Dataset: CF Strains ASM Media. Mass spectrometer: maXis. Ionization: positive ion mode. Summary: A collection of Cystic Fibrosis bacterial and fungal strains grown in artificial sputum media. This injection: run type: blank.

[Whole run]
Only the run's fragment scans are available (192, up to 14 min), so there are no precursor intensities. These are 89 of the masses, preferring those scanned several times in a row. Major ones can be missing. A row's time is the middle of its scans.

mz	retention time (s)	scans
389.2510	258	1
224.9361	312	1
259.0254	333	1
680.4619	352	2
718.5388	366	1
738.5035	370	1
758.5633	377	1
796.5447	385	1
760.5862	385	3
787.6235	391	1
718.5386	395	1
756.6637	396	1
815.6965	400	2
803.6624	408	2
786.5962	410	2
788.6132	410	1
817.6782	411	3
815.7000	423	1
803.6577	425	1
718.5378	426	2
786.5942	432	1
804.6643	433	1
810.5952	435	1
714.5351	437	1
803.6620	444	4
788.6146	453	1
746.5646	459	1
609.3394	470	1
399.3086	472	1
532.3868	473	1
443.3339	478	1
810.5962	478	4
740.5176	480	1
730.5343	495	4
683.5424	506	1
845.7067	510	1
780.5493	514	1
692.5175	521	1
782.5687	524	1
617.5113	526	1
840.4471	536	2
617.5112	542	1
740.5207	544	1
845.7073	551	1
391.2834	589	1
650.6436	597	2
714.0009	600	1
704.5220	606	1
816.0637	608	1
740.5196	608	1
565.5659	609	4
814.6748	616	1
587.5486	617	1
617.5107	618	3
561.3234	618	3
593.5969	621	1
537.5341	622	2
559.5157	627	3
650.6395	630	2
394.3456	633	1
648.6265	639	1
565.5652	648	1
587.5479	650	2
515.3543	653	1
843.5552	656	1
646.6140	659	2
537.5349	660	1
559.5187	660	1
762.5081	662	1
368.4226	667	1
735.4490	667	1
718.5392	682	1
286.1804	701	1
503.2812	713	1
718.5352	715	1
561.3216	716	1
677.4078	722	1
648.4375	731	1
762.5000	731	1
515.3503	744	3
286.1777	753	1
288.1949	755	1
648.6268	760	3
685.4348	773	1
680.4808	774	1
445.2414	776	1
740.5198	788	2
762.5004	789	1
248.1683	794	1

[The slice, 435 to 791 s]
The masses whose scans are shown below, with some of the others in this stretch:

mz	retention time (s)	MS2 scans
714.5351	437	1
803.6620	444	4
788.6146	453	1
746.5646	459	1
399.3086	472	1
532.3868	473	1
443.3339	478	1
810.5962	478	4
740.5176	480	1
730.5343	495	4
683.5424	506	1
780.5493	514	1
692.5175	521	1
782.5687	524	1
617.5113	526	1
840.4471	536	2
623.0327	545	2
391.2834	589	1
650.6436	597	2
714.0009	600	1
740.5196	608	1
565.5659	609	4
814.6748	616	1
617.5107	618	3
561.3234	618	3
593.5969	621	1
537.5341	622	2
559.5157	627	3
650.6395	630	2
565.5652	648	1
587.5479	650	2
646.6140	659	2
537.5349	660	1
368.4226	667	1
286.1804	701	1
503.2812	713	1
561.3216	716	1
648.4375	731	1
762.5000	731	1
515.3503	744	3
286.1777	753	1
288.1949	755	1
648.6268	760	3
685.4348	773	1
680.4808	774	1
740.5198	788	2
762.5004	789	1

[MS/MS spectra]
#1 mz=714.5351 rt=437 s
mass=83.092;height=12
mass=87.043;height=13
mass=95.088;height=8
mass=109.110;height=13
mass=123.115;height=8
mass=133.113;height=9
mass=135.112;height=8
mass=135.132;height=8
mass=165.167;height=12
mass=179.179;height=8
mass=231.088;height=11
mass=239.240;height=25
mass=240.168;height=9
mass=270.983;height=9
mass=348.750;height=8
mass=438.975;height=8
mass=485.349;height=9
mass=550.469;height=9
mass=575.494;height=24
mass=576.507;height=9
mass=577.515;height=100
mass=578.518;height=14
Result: Low-mass fragments fit 135.112 C5H15N2O2+, 87.043 C4H7O2+.

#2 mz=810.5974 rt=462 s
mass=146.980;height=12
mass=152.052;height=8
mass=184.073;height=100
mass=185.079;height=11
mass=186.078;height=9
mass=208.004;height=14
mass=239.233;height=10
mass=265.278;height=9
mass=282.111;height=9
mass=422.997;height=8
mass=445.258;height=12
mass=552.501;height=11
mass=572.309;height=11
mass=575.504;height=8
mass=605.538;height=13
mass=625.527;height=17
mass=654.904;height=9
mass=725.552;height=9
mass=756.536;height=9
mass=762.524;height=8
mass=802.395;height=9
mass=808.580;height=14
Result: Likely the lipid PC 38:4 (C46H84NO8P, [M+H]+).
Fragment ions:
- 552.501: C34H66NO4+
- 575.504: C37H67O4+
- 725.552: C42H78O7P+ loss of C4H7NO

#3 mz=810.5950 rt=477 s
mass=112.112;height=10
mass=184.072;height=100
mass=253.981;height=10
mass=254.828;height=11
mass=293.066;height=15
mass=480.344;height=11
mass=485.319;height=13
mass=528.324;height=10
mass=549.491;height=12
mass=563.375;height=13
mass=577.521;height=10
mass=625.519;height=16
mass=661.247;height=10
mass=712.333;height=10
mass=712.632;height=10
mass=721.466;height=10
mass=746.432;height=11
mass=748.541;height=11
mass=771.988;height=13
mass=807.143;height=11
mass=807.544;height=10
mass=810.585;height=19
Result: Likely formula C46H84NO8P ([M+H]+, ion C46H85NO8P+). This scan alone may not settle the call.
Fragment ions:
- 112.112: C7H14N+
- 480.344: C24H51NO6P+
- 577.521: C37H69O4+

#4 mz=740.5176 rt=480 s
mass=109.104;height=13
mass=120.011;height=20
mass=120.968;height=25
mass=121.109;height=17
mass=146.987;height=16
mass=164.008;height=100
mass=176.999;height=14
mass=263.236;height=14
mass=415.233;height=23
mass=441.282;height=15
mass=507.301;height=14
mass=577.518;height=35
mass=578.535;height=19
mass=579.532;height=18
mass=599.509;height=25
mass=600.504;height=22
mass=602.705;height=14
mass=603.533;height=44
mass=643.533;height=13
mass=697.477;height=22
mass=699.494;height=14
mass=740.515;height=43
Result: A weak lead: PE 34:1, C39H76NO8P, [M+Na]+. This ion alone may not settle the call.
Fragment ions:
- 120.968: C2H2O4P+
- 164.008: C2H8NNaO4P+
- 599.509: C34H73NaO4P+
- 603.533: C37H72NaO4+
- 697.477: C37H71NaO8P+ loss of C2H5N
- 740.515: precursor

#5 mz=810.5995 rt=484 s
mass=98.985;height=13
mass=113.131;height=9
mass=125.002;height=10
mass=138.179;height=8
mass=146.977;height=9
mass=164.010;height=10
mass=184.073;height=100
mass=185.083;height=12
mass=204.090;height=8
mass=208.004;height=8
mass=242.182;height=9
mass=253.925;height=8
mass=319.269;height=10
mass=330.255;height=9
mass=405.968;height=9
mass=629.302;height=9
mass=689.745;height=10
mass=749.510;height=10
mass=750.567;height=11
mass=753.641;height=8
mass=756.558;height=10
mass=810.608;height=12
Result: Likely the lipid PC 38:4 (C46H84NO8P, [M+H]+).
Fragment ions:
- 98.985: H4O4P+
- 164.010: C4H7NO4P+
- 756.558: C42H79NO8P+ loss of C4H6
- 810.608: precursor

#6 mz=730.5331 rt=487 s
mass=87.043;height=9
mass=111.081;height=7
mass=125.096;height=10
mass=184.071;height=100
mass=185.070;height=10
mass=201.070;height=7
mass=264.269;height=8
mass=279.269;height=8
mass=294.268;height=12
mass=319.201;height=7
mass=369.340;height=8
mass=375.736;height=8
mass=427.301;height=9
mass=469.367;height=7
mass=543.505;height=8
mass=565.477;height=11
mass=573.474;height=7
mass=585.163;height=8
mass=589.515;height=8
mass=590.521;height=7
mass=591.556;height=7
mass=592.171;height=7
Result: Tentative composition C40H77NO8P+.

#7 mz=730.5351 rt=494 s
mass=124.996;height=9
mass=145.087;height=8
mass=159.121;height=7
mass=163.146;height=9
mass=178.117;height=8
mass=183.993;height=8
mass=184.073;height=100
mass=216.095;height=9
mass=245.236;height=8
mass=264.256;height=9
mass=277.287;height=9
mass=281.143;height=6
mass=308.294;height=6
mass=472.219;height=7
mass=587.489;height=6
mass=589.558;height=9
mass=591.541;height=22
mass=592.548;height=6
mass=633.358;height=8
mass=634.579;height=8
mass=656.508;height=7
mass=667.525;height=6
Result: Tentative composition C40H77NO8P+. Likely class: Glycerophospholipids.
Fragment ions:
- 145.087: C7H13O3+
- 277.287: C20H37+
- 308.294: C20H38NO+
- 589.558: C39H73O3+
- 634.579: C40H76NO4+ loss of HO4P

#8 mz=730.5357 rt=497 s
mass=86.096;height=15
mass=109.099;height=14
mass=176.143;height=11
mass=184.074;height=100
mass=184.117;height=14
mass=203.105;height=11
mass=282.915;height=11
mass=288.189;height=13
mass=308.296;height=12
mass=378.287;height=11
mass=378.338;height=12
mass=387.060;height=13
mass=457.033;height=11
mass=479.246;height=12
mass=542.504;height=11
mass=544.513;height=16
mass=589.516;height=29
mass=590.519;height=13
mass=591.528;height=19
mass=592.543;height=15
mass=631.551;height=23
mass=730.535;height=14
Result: Tentative composition C40H77NO8P+.
Fragment ions:
- 86.096: C5H12N+
- 176.143: C12H18N+
- 308.296: C20H38NO+
- 378.338: C24H44NO2+
- 589.516: C38H69O4+
- 730.535: precursor

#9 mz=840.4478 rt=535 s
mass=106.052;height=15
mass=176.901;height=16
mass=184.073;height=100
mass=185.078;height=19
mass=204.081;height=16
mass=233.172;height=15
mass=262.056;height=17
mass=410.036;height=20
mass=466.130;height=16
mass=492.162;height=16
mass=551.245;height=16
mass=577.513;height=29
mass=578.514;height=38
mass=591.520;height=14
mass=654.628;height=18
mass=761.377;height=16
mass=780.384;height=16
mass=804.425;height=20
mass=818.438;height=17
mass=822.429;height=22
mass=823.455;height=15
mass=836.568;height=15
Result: Mass differences fit 2 H2O to 804.425.

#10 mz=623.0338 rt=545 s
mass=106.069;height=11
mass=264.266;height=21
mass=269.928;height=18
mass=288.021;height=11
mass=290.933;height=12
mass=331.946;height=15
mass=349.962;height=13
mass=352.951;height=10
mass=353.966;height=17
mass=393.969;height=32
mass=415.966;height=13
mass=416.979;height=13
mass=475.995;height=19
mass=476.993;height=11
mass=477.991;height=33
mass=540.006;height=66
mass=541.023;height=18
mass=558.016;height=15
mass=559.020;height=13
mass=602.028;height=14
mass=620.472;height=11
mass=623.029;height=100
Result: Mass differences fit CH2O2 + H2O to 559.020.

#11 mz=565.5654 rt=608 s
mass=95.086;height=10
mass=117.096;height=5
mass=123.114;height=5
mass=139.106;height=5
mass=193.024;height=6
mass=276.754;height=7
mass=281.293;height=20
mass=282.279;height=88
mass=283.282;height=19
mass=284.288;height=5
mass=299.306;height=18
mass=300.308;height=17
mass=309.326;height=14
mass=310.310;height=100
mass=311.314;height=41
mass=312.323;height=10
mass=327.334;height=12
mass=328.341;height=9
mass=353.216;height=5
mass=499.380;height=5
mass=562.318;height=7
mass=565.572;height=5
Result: [M+H]+ of C36H72N2O2; a weak lead is N-[2-(hexadecanoylamino)ethyl]octadecanamide, CCCCCCCCCCCCCCCCCC(=O)NCCNC(=O)CCCCCCCCCCCCCCC or something close to it. This scan alone may not settle the call.
Fragment ions:
- 95.086: C7H11+
- 282.279: C18H36NO+
- 299.306: C18H39N2O+
- 309.326: C20H41N2+
- 310.310: C20H40NO+
- 565.572: precursor

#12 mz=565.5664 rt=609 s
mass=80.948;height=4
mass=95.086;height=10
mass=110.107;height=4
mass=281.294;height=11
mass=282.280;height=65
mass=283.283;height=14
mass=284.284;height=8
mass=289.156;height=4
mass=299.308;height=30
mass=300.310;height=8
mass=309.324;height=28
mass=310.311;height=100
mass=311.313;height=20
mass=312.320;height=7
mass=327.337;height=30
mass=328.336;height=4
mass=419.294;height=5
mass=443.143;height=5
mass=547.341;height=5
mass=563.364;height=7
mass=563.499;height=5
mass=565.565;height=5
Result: [M+H]+ of C36H72N2O2; probably N-[2-(hexadecanoylamino)ethyl]octadecanamide, CCCCCCCCCCCCCCCCCC(=O)NCCNC(=O)CCCCCCCCCCCCCCC or a near isomer.
Fragment ions:
- 95.086: C7H11+
- 281.294: C18H37N2+
- 282.280: C18H36NO+
- 299.308: C18H39N2O+
- 310.311: C20H40NO+
- 327.337: C20H43N2O+
- 565.565: precursor

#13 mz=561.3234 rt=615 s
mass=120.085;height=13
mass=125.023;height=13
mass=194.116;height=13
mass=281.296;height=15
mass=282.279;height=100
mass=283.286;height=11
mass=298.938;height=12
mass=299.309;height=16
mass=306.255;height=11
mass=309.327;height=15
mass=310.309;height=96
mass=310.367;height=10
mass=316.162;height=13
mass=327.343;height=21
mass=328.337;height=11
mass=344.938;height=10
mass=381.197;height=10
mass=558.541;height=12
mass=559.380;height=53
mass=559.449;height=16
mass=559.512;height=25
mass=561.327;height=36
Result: No annotation.

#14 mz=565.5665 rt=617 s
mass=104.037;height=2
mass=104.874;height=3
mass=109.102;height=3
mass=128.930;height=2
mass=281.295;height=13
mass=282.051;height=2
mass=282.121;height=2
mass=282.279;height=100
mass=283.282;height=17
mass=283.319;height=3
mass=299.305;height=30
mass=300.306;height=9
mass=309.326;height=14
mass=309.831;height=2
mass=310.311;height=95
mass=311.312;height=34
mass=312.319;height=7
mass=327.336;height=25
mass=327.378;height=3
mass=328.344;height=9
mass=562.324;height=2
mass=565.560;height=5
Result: [M+H]+ of C36H72N2O2; probably N-[2-(hexadecanoylamino)ethyl]octadecanamide, CCCCCCCCCCCCCCCCCC(=O)NCCNC(=O)CCCCCCCCCCCCCCC or a near isomer.
Fragment ions:
- 281.295: C18H37N2+
- 282.279: C18H36NO+
- 299.305: C18H39N2O+
- 309.326: C20H41N2+
- 310.311: C20H40NO+
- 327.336: C20H43N2O+
- 565.560: precursor

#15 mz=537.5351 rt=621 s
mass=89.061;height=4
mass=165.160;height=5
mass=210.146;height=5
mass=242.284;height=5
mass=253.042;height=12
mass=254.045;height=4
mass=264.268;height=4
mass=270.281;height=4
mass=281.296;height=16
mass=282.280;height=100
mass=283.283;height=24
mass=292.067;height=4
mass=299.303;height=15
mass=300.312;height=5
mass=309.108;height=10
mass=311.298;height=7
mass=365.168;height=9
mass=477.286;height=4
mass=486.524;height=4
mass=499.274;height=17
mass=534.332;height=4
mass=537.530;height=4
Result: Tentative composition C34H69N2O2+.
Fragment ions:
- 242.284: C16H36N+
- 281.296: C18H37N2+
- 282.280: C18H36NO+
- 537.530: precursor
Candidates for C34H68N2O2 [M+H]+, with the chance of each:
- N-[2-(hexadecanoylamino)ethyl]hexadecanamide, CCCCCCCCCCCCCCCC(=O)NCCNC(=O)CCCCCCCCCCCCCCC 0.29
- other 0.71

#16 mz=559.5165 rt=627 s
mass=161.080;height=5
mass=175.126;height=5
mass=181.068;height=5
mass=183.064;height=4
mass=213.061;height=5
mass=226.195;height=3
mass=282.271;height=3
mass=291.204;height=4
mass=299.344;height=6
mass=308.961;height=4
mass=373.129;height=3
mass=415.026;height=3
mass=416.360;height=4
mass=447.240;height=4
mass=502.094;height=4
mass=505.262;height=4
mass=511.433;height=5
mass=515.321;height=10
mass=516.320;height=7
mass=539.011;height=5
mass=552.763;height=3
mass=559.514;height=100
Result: Composition C34H68N2NaO2+; not identified further. This ion alone may not settle the call.

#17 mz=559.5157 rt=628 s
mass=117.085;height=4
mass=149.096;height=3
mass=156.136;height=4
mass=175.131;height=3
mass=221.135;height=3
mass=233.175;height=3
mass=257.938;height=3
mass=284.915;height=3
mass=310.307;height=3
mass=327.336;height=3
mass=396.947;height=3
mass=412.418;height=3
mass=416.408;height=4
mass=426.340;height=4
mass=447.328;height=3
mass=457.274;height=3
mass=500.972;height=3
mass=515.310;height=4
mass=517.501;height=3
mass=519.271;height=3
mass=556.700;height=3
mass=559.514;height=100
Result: Tentative composition C34H68N2NaO2+. This ion alone may not settle the call.

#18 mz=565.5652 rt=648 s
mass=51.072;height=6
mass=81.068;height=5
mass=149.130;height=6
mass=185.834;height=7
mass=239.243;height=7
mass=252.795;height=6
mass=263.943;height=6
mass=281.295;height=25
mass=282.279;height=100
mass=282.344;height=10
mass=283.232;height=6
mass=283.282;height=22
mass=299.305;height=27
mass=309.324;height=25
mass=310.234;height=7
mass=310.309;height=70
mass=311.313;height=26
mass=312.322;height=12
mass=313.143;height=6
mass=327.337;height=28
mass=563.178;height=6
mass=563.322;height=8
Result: [M+H]+ of C36H72N2O2; probably N-[2-(hexadecanoylamino)ethyl]octadecanamide, CCCCCCCCCCCCCCCCCC(=O)NCCNC(=O)CCCCCCCCCCCCCCC or a near isomer. This scan alone may not settle the call.
Fragment ions:
- 149.130: C6H17N2O2+
- 281.295: C18H37N2+
- 282.279: C18H36NO+
- 299.305: C18H39N2O+
- 310.309: C20H40NO+
- 327.337: C20H43N2O+

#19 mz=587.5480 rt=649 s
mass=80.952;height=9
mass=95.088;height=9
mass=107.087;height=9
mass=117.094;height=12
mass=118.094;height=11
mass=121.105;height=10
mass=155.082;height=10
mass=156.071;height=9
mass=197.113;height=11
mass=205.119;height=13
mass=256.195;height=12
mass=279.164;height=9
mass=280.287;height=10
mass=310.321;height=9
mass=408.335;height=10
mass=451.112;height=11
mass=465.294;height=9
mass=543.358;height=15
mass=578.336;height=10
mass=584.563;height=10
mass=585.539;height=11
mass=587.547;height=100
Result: Comes out with scan 18, and together they fit one molecule, C36H72N2O2, as [M+H]+ there and [M+Na]+ here. That would make the ion C36H72N2NaO2+.

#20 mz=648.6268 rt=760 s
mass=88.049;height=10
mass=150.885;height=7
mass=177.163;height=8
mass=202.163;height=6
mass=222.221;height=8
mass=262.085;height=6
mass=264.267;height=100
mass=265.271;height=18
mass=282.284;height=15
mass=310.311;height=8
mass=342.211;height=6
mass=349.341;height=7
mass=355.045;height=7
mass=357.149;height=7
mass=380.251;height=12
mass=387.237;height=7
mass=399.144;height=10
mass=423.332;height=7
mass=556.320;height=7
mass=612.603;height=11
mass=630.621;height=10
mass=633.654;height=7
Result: Likely the lipid Cer 42:2;O2 (C42H81NO3, [M+H]+).
Fragment ions:
- 177.163: C13H21+
- 222.221: C15H28N+
- 264.267: C18H34N+
- 310.311: C20H40NO+
- 612.603: C42H78NO+ loss of 2 H2O
- 630.621: C42H80NO2+ loss of H2O

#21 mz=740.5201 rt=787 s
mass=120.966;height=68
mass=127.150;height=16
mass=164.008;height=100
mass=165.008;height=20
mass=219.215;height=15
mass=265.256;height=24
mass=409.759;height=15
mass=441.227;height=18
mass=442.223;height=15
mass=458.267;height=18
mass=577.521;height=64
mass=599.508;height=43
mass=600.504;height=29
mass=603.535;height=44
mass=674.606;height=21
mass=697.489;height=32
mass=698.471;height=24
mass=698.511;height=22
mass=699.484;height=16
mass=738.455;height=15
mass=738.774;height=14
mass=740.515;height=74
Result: Tentative composition C39H76NNaO8P+.
Fragment ions:
- 164.008: C2H8NNaO4P+
- 600.504: C33H72NNaO4P+
- 698.471: C36H70NNaO8P+ loss of C3H6
- 698.511: C37H74NNaO7P+ loss of C2H2O
- 740.515: precursor

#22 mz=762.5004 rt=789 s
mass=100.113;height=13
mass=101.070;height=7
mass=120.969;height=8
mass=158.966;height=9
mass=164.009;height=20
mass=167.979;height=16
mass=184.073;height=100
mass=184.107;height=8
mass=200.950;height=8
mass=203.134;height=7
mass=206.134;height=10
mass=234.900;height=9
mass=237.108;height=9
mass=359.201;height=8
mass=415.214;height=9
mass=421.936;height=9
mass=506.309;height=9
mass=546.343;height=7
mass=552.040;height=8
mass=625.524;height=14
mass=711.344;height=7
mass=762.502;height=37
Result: Low-mass fragments fit 101.070 C4H9N2O+, 100.113 C6H14N+.

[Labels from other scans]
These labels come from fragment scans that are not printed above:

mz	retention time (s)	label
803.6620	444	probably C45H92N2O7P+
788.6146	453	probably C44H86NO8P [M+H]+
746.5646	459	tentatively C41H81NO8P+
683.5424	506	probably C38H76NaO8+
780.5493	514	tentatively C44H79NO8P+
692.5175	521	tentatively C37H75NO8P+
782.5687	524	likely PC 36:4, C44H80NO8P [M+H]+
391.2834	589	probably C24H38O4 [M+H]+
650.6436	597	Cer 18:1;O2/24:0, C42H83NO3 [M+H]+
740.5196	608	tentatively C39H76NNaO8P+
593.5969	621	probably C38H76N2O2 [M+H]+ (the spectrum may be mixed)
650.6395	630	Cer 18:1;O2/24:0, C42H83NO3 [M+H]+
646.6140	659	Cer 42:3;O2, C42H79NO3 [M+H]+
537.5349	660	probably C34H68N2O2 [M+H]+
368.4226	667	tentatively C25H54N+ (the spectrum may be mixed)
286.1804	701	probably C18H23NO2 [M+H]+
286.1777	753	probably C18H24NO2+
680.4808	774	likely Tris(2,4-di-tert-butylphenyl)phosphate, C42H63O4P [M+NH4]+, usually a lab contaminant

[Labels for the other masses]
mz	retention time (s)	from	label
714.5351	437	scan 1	unknown
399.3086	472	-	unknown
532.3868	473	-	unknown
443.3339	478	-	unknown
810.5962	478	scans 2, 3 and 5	likely PC 38:4, C46H84NO8P [M+H]+
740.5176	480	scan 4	tentatively PE 34:1, C39H76NO8P [M+Na]+
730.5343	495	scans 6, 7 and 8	tentatively C40H77NO8P+
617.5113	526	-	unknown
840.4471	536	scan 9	unknown
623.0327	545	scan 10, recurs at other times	unknown (perhaps background, or a peak's tail)
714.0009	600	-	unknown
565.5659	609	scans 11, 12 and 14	likely N-[2-(hexadecanoylamino)ethyl]octadecanamide or an isomer, C36H72N2O2 [M+H]+, usually a lab contaminant
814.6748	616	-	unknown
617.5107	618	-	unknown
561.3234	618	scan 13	unknown
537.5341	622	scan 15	tentatively C34H69N2O2+
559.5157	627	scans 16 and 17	probably C34H68N2NaO2+
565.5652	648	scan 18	likely N-[2-(hexadecanoylamino)ethyl]octadecanamide or an isomer, C36H72N2O2 [M+H]+, usually a lab contaminant
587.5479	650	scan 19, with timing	probably [M+Na]+ of the molecule that gives 565.5652 (likely N-[2-(hexadecanoylamino)ethyl]octadecanamide or an isomer), usually a lab contaminant
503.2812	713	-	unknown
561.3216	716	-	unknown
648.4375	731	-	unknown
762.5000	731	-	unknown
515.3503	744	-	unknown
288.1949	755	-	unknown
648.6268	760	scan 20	likely Cer 42:2;O2, C42H81NO3 [M+H]+
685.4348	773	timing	probably [M+Na]+ of the molecule that gives 680.4808 (likely Tris(2,4-di-tert-butylphenyl)phosphate), usually a lab contaminant
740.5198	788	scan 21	tentatively C39H76NNaO8P+
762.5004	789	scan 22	unknown

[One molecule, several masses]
- At 648 s, 2 masses probably come from one molecule, likely N-[2-(hexadecanoylamino)ethyl]octadecanamide or an isomer (C36H72N2O2), usually a lab contaminant: 565.5652 [M+H]+ and 587.5479 [M+Na]+.
- At 774 s, 2 masses probably come from one molecule, likely Tris(2,4-di-tert-butylphenyl)phosphate (C42H63O4P), usually a lab contaminant: 680.4808 [M+NH4]+ and 685.4348 [M+Na]+.